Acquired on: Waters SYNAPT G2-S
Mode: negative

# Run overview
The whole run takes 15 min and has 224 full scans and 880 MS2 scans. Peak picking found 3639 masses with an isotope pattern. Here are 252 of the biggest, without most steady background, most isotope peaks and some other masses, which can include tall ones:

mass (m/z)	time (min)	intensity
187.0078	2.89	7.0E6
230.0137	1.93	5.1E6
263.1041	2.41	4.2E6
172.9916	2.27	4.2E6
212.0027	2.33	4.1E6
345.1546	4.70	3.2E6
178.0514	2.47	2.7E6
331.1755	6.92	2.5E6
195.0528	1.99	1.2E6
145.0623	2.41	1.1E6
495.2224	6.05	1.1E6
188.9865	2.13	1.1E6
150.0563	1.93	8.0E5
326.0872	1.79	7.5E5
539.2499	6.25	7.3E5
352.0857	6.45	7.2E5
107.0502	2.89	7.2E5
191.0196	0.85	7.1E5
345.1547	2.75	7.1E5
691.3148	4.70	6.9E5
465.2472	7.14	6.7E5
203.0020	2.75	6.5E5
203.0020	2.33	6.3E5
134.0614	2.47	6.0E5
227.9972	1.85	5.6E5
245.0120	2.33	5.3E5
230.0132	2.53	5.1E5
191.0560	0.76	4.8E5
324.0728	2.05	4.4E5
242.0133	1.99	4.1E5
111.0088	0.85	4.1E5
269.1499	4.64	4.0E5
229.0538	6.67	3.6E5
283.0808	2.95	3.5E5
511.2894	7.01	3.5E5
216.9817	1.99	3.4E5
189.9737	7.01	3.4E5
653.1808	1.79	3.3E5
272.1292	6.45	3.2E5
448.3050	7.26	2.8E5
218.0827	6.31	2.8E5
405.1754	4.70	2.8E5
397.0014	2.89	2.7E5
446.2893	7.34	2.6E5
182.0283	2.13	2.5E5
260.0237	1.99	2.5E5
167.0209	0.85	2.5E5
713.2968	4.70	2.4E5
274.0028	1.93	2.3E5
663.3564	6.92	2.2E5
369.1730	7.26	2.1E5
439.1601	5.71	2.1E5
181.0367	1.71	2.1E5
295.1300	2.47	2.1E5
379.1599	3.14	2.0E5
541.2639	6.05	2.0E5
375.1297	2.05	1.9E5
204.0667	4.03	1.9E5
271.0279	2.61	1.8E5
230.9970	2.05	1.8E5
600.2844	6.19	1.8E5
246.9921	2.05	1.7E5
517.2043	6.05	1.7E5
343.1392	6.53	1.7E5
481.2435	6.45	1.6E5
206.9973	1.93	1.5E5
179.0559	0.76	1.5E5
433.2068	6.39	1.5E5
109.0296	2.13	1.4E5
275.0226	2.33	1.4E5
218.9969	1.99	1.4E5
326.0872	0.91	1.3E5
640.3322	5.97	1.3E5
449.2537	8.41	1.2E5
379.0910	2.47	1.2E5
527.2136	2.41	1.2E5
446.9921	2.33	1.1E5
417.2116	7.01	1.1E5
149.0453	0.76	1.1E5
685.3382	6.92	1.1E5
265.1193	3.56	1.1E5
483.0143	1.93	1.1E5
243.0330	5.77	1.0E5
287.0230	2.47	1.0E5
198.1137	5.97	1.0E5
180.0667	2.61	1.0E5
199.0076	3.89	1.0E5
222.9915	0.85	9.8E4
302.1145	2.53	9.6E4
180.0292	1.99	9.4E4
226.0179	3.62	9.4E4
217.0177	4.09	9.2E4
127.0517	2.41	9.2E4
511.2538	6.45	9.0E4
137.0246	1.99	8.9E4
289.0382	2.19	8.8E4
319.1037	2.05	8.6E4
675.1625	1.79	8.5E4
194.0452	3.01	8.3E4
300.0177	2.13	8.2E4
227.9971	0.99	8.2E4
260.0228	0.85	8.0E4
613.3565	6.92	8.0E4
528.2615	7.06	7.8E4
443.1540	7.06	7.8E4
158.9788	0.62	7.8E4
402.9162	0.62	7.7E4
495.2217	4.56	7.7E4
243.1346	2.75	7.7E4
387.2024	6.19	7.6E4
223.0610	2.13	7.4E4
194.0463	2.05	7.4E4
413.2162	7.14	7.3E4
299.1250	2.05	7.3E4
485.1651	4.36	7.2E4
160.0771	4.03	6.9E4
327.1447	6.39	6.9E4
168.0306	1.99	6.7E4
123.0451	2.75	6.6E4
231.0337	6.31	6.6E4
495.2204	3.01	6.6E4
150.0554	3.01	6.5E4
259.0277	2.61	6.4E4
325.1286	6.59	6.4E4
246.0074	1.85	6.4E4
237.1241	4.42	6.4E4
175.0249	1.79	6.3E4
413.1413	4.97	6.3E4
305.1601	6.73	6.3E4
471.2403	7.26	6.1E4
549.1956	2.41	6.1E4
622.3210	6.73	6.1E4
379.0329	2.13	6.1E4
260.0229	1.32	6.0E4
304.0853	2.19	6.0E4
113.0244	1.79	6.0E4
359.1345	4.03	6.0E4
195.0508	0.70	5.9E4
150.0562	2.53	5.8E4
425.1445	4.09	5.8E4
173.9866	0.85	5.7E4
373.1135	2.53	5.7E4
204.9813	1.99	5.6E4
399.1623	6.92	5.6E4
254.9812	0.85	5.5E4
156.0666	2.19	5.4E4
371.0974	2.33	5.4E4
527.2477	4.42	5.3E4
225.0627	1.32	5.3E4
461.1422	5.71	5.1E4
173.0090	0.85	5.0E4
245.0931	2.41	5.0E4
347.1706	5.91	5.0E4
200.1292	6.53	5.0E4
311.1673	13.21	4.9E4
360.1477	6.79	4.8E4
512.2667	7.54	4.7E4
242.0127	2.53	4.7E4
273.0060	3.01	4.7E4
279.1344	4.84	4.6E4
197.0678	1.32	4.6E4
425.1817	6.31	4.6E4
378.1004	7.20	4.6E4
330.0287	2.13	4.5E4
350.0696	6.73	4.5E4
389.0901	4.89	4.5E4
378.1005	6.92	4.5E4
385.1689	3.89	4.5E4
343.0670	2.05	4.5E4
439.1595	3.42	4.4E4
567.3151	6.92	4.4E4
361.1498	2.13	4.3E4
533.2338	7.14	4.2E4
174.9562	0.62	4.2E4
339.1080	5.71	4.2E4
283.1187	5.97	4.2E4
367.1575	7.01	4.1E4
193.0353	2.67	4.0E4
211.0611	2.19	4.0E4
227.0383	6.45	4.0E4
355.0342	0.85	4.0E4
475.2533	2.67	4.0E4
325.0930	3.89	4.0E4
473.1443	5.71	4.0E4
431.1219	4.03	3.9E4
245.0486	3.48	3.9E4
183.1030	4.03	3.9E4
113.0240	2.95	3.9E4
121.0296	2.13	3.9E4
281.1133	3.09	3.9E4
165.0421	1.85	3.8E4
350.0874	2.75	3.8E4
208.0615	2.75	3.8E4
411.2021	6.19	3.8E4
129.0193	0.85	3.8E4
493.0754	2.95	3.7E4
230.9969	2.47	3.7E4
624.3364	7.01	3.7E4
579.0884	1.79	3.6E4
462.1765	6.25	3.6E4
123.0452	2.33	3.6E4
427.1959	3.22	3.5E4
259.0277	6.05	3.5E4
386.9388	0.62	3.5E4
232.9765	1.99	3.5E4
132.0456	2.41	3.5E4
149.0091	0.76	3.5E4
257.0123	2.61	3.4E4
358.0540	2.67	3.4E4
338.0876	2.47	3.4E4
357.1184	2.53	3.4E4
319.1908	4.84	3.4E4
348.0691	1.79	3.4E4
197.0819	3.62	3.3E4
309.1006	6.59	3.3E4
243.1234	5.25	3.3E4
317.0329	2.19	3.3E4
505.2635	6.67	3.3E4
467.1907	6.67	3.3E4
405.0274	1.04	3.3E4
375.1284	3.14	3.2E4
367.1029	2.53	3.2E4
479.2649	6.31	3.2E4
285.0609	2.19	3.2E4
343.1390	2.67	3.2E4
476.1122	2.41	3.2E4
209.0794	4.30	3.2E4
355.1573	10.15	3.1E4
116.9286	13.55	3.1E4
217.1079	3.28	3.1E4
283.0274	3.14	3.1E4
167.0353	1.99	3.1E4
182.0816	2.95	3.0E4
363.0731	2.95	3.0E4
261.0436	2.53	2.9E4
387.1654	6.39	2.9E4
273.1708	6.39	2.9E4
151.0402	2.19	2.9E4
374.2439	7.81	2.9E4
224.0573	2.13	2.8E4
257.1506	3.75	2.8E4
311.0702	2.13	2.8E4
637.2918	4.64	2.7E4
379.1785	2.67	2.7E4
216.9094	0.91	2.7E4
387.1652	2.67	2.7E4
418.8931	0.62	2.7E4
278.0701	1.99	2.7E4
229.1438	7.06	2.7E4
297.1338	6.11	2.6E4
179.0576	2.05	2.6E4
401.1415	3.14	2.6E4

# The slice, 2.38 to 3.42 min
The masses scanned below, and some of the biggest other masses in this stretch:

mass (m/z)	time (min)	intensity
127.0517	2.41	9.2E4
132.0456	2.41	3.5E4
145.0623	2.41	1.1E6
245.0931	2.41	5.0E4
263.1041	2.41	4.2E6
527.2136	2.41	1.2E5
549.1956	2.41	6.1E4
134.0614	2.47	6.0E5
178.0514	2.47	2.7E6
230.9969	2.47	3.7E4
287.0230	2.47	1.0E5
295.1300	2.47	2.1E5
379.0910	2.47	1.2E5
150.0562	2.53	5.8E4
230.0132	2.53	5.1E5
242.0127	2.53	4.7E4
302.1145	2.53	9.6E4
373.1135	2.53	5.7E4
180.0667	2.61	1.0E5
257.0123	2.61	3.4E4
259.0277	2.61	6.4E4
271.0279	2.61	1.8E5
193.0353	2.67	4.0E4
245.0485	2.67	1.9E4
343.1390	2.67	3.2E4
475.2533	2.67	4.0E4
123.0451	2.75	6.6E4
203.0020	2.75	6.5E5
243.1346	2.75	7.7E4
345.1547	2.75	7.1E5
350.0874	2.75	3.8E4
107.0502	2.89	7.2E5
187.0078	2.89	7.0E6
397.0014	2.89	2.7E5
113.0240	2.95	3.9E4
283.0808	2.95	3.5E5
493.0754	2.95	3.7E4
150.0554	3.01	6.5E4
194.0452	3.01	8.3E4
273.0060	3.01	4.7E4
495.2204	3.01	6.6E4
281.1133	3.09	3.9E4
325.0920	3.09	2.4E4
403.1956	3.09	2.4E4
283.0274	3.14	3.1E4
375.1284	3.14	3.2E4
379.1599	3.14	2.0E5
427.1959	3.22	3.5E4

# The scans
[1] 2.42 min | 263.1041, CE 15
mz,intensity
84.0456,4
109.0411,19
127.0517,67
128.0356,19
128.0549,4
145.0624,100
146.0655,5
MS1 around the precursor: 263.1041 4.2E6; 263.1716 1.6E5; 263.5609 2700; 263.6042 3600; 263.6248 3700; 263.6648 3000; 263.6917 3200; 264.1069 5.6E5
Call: [M-H]- of Phenylacetylglutamine (C13H16N2O4); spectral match. N=C(O)CCC(N=C(O)Cc1ccccc1)C(=O)O. Compound class: Organic acids and derivatives > Carboxylic acids and derivatives.
Fragment ions:
84.0456 C4H6NO-
109.0411 C5H5N2O-
127.0517 C5H7N2O2-
128.0356 C5H6NO3- (piece *C(CCC(=N)O)C(=O)O)
145.0624 C5H9N2O3-

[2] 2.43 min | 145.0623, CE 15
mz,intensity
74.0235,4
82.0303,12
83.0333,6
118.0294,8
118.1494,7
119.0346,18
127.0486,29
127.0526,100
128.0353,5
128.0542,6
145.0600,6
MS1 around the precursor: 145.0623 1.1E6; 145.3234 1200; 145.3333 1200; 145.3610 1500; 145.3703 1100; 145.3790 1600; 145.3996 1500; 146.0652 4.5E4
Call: Comes out with scan 1, whose fragments include this mass, so it may be a piece broken off in the ion source. From this scan alone: Likely formula C5H10N2O3 ([M-H]-, ion C5H9N2O3-). (p = 0.95).
Fragment ions:
74.0235 C2H4NO2- (loss of C3H5NO)
82.0303 C4H4NO- (loss of CH5NO2)
127.0526 C5H7N2O2- (loss of H2O)
128.0353 C5H6NO3- (loss of NH3)
Candidates for C5H10N2O3 [M-H]-, with the chance of each:
0.45 Glutamine, NC(=O)CCC(N)C(=O)O
0.07 3-amino-1-hydroxy-4-(hydroxymethyl)pyrrolidin-2-one, NC1C(=O)N(O)CC1CO
0.48 none of these

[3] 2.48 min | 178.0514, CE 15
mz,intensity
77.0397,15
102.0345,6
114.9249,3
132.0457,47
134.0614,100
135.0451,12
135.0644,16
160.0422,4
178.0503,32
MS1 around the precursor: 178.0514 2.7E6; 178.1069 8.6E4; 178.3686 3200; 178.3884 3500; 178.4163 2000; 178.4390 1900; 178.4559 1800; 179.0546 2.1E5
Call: Ion formula C9H8NO3-; adduct and structure open. (p = 1.00).
Fragment ions:
77.0397 C6H5-
102.0345 C7H4N- (loss of C2H4O3)
132.0457 C8H6NO- (loss of CH2O2)
134.0614 C8H8NO- (loss of CO2)
135.0451 C8H7O2- (loss of HNCO)
178.0503 C9H8NO3- precursor

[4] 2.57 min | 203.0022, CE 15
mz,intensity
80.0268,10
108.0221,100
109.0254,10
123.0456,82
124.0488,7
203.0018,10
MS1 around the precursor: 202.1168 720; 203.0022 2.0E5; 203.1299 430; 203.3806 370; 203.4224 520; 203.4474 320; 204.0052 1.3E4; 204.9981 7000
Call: Likely formula C7H8O5S ([M-H]-, ion C7H7O5S-). A better scan would help confirm this. (p = 0.90).
Fragment ions:
123.0456 C7H7O2- (loss of SO3)
203.0018 C7H7O5S- precursor
Candidates for C7H8O5S [M-H]-, with the chance of each:
0.16 2-Methoxyphenol sulfate, COc1ccccc1OS(=O)(=O)O
0.12 3-Methoxyphenol sulfate, COc1cccc(OS(=O)(=O)O)c1
0.72 none of these

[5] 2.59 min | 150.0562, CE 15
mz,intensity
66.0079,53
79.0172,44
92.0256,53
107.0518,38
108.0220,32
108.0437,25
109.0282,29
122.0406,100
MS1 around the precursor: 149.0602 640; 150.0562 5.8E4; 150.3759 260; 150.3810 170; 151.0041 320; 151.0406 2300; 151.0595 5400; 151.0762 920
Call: Best ion formula, uncertain: C8H8NO2-. Much of the strong signal is not assigned to this ion.

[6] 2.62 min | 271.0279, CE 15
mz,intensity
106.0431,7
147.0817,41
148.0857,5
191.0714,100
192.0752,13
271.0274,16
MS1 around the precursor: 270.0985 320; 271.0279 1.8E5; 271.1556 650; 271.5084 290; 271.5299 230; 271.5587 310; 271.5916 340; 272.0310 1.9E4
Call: Likely formula C11H12O6S ([M-H]-, ion C11H11O6S-). (p = 0.96).
Fragment ions:
147.0817 C10H11O-
191.0714 C11H11O3- (loss of SO3)
271.0274 C11H11O6S- precursor
Candidates for C11H12O6S [M-H]-, with the chance of each:
0.15 5-(4'-Hydroxyphenyl)-gamma-valerolactone 4'-sulfate, O=C1CCC(Cc2ccc(OS(=O)(=O)O)cc2)O1
0.03 5-(Hydroxyphenyl)-gamma-valerolactone-O-sulphate, O=C1CCC(Cc2cccc(OS(=O)(=O)O)c2)O1
0.82 none of these

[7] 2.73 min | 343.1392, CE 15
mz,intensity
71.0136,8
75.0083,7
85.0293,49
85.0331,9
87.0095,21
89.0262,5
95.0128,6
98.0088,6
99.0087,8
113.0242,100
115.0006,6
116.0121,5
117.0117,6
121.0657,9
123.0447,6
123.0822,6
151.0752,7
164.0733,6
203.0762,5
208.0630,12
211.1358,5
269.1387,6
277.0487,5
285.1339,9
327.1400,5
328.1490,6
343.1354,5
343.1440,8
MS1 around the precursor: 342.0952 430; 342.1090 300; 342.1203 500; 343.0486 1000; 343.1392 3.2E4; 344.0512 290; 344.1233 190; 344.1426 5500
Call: Likely formula C16H24O8 ([M-H]-, ion C16H23O8-). (p = 0.92).
Fragment ions:
71.0136 C3H3O2-
75.0083 C2H3O3-
85.0293 C4H5O2-
87.0095 C3H3O3-
95.0128 C5H3O2-
99.0087 C4H3O3-
113.0242 C5H5O3-
121.0657 C8H9O-
123.0447 C7H7O2-
123.0822 C8H11O-
211.1358 C12H19O3-
269.1387 C14H21O5- (loss of C2H2O3)
285.1339 C14H21O6- (loss of C2H2O2)
343.1440 C16H23O8- precursor

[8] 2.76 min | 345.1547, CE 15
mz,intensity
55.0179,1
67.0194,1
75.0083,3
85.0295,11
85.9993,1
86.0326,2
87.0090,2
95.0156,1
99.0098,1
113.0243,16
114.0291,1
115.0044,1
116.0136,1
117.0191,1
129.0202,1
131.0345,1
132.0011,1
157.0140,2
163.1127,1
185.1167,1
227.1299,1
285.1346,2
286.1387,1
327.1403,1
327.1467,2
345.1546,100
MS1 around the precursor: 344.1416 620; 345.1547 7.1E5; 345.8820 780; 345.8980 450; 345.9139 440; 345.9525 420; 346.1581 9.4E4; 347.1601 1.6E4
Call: Ion formula C16H25O8-; adduct and structure open. (p = 0.99).
Fragment ions:
55.0179 C3H3O-
67.0194 C4H3O-
75.0083 C2H3O3-
85.0295 C4H5O2-
87.0090 C3H3O3-
99.0098 C4H3O3-
113.0243 C5H5O3-
117.0191 C4H5O4-
129.0202 C5H5O4-
157.0140 C6H5O5-
227.1299 C12H19O4-
285.1346 C14H21O6- (loss of C2H4O2)
327.1467 C16H23O7- (loss of H2O)
345.1546 C16H25O8- precursor

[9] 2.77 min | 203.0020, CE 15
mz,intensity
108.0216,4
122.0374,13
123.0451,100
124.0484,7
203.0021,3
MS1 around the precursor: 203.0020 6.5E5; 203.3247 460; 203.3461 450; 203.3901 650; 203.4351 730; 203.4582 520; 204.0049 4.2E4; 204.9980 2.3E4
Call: Likely formula C7H8O5S ([M-H]-, ion C7H7O5S-). (p = 0.97). Likely class: Organic sulfuric acids and derivatives.
Fragment ions:
123.0451 C7H7O2- (loss of SO3)
203.0021 C7H7O5S- precursor
Candidates for C7H8O5S [M-H]-, with the chance of each:
0.26 2-Methoxyphenol sulfate, COc1ccccc1OS(=O)(=O)O
0.07 3-Methoxyphenol sulfate, COc1cccc(OS(=O)(=O)O)c1
0.67 none of these

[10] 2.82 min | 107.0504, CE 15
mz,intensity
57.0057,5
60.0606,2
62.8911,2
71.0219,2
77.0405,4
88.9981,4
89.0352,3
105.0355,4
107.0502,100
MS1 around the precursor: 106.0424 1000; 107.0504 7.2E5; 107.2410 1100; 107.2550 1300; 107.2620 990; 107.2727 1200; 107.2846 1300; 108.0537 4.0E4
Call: Best ion formula, uncertain: C7H7O-.

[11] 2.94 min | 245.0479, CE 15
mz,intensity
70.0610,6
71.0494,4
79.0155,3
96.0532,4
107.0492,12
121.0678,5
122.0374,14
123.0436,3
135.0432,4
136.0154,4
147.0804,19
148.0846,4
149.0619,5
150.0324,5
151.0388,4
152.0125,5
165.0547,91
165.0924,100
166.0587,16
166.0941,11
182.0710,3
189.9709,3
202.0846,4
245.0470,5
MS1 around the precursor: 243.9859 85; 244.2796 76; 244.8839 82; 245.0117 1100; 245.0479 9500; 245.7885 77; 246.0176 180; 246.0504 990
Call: Likely formula C10H14O5S ([M-H]-, ion C10H13O5S-). (p = 0.94). Likely class: Organic sulfuric acids and derivatives.
Fragment ions:
107.0492 C7H7O-
147.0804 C10H11O- (loss of H2O4S)
149.0619 C9H9O2- (loss of CH4O3S)
151.0388 C8H7O3- (loss of C2H6O2S)
165.0547 C9H9O3- (loss of CH4O2S)
165.0924 C10H13O2- (loss of SO3)
245.0470 C10H13O5S- precursor

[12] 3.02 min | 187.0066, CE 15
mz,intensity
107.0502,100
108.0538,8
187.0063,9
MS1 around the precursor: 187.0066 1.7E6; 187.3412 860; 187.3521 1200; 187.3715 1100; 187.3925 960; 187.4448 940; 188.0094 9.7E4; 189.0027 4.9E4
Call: [M-H]- of C7H8O4S, probably p-Cresol sulfate, Cc1ccc(OS(=O)(=O)O)cc1. (p = 0.72). Likely class: Organic sulfuric acids and derivatives.
Fragment ions:
107.0502 C7H7O- (piece *Oc1ccc(C)cc1)
187.0063 C7H7O4S- precursor
Candidates for C7H8O4S [M-H]-, with the chance of each:
0.72 p-Cresol sulfate, Cc1ccc(OS(=O)(=O)O)cc1
0.05 o-cresol sulfate, Cc1ccccc1OS(=O)(=O)O
0.23 none of these

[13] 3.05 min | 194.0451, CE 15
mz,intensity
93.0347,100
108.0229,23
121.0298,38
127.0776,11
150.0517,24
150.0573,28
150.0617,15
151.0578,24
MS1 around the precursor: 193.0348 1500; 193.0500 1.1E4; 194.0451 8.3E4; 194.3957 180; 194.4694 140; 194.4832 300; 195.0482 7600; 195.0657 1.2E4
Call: Likely formula C9H9NO4 ([M-H]-, ion C9H8NO4-). (p = 0.99).
Fragment ions:
93.0347 C6H5O-
121.0298 C7H5O2- (loss of C2H3NO2)
150.0573 C8H8NO2- (loss of CO2)

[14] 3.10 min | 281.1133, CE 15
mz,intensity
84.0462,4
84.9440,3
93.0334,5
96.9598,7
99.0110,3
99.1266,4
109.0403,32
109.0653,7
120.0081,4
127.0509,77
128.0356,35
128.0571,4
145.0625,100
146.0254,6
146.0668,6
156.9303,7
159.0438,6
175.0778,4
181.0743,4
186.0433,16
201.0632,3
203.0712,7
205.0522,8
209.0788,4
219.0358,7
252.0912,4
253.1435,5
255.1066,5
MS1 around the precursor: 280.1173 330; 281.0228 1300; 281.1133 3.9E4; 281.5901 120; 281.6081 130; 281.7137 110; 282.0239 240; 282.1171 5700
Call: Likely formula C13H18N2O5 ([M-H]-, ion C13H17N2O5-). (p = 0.91). Likely class: Carboxylic acids and derivatives. A better scan would help confirm this.
Fragment ions:
84.0462 C4H6NO-
93.0334 C6H5O-
109.0403 C5H5N2O-
109.0653 C7H9O-
127.0509 C5H7N2O2-
128.0356 C5H6NO3-
145.0625 C5H9N2O3-
175.0778 C11H11O2-
203.0712 C12H11O3- (loss of CH6N2O2)
205.0522 C11H9O4- (loss of C2H8N2O)
Candidates for C13H18N2O5 [M-H]-, with the chance of each:
0.45 COc1cc(CNC(CCC(N)=O)C(=O)O)ccc1O
0.11 NC(=O)CCC(NCCc1ccc(O)c(O)c1)C(=O)O
0.04 NC(CCC(=O)NCCc1ccc(O)c(O)c1)C(=O)O
0.40 none of these

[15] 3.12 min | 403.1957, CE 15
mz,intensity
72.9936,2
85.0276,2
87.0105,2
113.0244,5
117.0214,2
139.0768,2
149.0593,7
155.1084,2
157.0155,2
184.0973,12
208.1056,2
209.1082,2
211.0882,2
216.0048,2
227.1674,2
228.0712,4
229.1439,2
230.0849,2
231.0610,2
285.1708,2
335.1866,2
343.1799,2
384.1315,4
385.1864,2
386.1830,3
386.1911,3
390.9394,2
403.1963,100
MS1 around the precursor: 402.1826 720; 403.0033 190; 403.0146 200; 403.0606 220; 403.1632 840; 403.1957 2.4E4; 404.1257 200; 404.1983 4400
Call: Precursor loses H2O to 385.1864. No formula scored well. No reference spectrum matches.

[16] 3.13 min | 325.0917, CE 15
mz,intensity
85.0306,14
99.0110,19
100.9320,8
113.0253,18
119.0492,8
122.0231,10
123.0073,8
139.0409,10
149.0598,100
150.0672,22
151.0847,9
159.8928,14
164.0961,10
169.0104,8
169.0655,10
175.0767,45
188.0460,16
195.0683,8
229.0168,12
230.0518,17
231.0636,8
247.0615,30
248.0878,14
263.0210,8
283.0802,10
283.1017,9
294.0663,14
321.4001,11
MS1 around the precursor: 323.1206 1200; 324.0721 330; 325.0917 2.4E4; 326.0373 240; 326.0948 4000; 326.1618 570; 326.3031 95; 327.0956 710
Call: Precursor loses C2H2O to 283.0802, C6H8O6 to 149.0598. Tentative formulas, best first: C9H18N4O7P-, score 0.11. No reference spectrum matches.

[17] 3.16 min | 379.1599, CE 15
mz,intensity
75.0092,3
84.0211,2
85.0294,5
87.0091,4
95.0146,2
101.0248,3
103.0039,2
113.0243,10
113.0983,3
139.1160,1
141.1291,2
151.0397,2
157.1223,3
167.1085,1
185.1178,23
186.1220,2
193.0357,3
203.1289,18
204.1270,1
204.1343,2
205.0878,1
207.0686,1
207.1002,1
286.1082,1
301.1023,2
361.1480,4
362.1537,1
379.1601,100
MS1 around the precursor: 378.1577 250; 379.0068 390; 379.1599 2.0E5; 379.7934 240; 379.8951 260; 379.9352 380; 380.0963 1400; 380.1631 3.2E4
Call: Likely formula C16H28O10 ([M-H]-, ion C16H27O10-). (p = 0.92).
Fragment ions:
75.0092 C2H3O3-
85.0294 C4H5O2-
87.0091 C3H3O3-
95.0146 C5H3O2-
101.0248 C4H5O3-
103.0039 C3H3O4-
113.0243 C5H5O3-
113.0983 C7H13O-
141.1291 C9H17O-
151.0397 C8H7O3-
157.1223 C9H17O2-
167.1085 C10H15O2-
185.1178 C10H17O3-
193.0357 C6H9O7-
203.1289 C10H19O4-
205.0878 C12H13O3-
361.1480 C16H25O9- (loss of H2O)
379.1601 C16H27O10- precursor

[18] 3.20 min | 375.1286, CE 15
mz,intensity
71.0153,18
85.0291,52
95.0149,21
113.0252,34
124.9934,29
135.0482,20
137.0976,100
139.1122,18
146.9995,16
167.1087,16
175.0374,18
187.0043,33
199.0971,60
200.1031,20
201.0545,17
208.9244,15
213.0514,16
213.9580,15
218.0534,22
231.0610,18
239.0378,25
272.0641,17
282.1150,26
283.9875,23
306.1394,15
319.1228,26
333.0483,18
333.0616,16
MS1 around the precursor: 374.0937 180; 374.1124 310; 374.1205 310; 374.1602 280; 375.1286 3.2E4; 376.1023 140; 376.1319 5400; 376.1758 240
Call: Best ion formula, uncertain: C16H23O10-. Much of the strong signal is not assigned to this ion.

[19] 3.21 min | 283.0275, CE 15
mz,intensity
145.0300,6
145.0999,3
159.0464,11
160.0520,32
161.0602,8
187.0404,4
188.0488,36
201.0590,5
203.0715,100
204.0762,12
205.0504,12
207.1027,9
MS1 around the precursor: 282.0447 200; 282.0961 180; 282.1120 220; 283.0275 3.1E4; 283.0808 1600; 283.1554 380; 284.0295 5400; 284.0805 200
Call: Best ion formula, uncertain: C12H11O6S-. A better scan would help confirm this. (p = 0.78).
Fragment ions:
145.0300 C9H5O2-
159.0464 C10H7O2-
161.0602 C10H9O2-
187.0404 C11H7O3- (loss of CH4O3S)
203.0715 C12H11O3- (loss of SO3)
205.0504 C11H9O4- (loss of CH2O2S)

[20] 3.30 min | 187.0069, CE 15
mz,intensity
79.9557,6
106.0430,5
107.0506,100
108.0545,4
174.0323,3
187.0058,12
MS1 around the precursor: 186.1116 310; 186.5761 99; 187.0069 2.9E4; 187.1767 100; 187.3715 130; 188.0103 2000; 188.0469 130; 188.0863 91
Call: [M-H]- of C7H8O4S, probably p-Cresol sulfate, Cc1ccc(OS(=O)(=O)O)cc1. (p = 0.71).
Fragment ions:
107.0506 C7H7O- (piece *Oc1ccc(C)cc1)
187.0058 C7H7O4S- precursor
Candidates for C7H8O4S [M-H]-, with the chance of each:
0.71 p-Cresol sulfate, Cc1ccc(OS(=O)(=O)O)cc1
0.05 o-cresol sulfate, Cc1ccccc1OS(=O)(=O)O
0.24 none of these

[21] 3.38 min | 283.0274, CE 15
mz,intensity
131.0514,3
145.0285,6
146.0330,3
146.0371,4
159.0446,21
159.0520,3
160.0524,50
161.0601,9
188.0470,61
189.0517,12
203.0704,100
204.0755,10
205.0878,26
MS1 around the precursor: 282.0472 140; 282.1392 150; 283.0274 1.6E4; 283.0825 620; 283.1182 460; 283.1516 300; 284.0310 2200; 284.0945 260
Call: Best ion formula, uncertain: C12H11O6S-. A better scan would help confirm this. (p = 0.78).
Fragment ions:
145.0285 C9H5O2-
159.0446 C10H7O2-
161.0601 C10H9O2-
203.0704 C12H11O3- (loss of SO3)

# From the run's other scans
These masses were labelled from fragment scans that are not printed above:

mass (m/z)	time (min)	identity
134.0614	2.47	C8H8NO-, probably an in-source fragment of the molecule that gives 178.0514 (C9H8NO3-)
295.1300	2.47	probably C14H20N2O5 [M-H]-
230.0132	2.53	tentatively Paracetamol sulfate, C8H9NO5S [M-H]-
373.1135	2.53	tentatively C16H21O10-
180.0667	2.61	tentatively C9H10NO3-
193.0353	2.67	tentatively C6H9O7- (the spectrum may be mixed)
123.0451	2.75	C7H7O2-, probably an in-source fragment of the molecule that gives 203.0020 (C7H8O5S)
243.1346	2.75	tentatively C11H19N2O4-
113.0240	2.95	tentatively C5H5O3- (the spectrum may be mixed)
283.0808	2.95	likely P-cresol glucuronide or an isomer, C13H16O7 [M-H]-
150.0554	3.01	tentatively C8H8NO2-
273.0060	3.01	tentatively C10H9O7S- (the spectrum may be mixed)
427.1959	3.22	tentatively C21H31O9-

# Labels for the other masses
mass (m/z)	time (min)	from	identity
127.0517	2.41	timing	probably an in-source fragment of the molecule that gives 263.1041 (putatively Phenylacetylglutamine)
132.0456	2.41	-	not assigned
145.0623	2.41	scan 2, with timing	C5H9N2O3-, probably an in-source fragment of the molecule that gives 263.1041 (putatively Phenylacetylglutamine)
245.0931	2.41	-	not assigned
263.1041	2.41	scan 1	putatively Phenylacetylglutamine, C13H16N2O4 [M-H]-
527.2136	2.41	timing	probably [2M-H]- of the molecule that gives 263.1041 (putatively Phenylacetylglutamine)
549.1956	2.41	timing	probably [2M+Na-2H]- of the molecule that gives 263.1041 (putatively Phenylacetylglutamine)
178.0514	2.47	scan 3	C9H8NO3-
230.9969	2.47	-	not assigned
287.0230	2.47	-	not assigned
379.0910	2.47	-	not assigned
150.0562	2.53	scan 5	tentatively C8H8NO2- (the spectrum may be mixed)
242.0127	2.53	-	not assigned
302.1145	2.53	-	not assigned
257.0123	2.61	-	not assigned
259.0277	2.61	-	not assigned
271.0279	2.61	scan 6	probably C11H12O6S [M-H]-
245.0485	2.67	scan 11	probably C10H14O5S [M-H]-
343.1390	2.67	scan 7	probably C16H24O8 [M-H]-
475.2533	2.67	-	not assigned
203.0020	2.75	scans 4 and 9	probably C7H8O5S [M-H]-
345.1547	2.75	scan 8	C16H25O8-
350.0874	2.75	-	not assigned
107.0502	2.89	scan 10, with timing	C7H7O-, probably an in-source fragment of the molecule that gives 187.0078 (likely p-Cresol sulfate)
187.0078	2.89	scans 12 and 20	likely p-Cresol sulfate, C7H8O4S [M-H]-
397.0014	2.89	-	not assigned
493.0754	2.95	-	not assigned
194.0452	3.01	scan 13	probably C9H9NO4 [M-H]-
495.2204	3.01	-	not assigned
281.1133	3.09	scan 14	probably C13H18N2O5 [M-H]-
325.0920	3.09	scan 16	not assigned
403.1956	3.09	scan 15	not assigned
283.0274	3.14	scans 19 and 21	tentatively C12H11O6S-
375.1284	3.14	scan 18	tentatively C16H23O10- (the spectrum may be mixed)
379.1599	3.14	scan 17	probably C16H28O10 [M-H]-

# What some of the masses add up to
- At 2.41 min, 5 masses probably come from one molecule, putatively Phenylacetylglutamine (C13H16N2O4): 263.1041 [M-H]-, 527.2136 [2M-H]-, 549.1956 [2M+Na-2H]-, 127.0517 fragment and 145.0623 fragment.
- At 2.75 min, 2 masses probably come from one molecule, C7H8O5S: 203.0020 [M-H]- and 123.0451 fragment.
- At 2.89 min, 2 masses probably come from one molecule, likely p-Cresol sulfate (C7H8O4S): 187.0078 [M-H]- and 107.0502 fragment.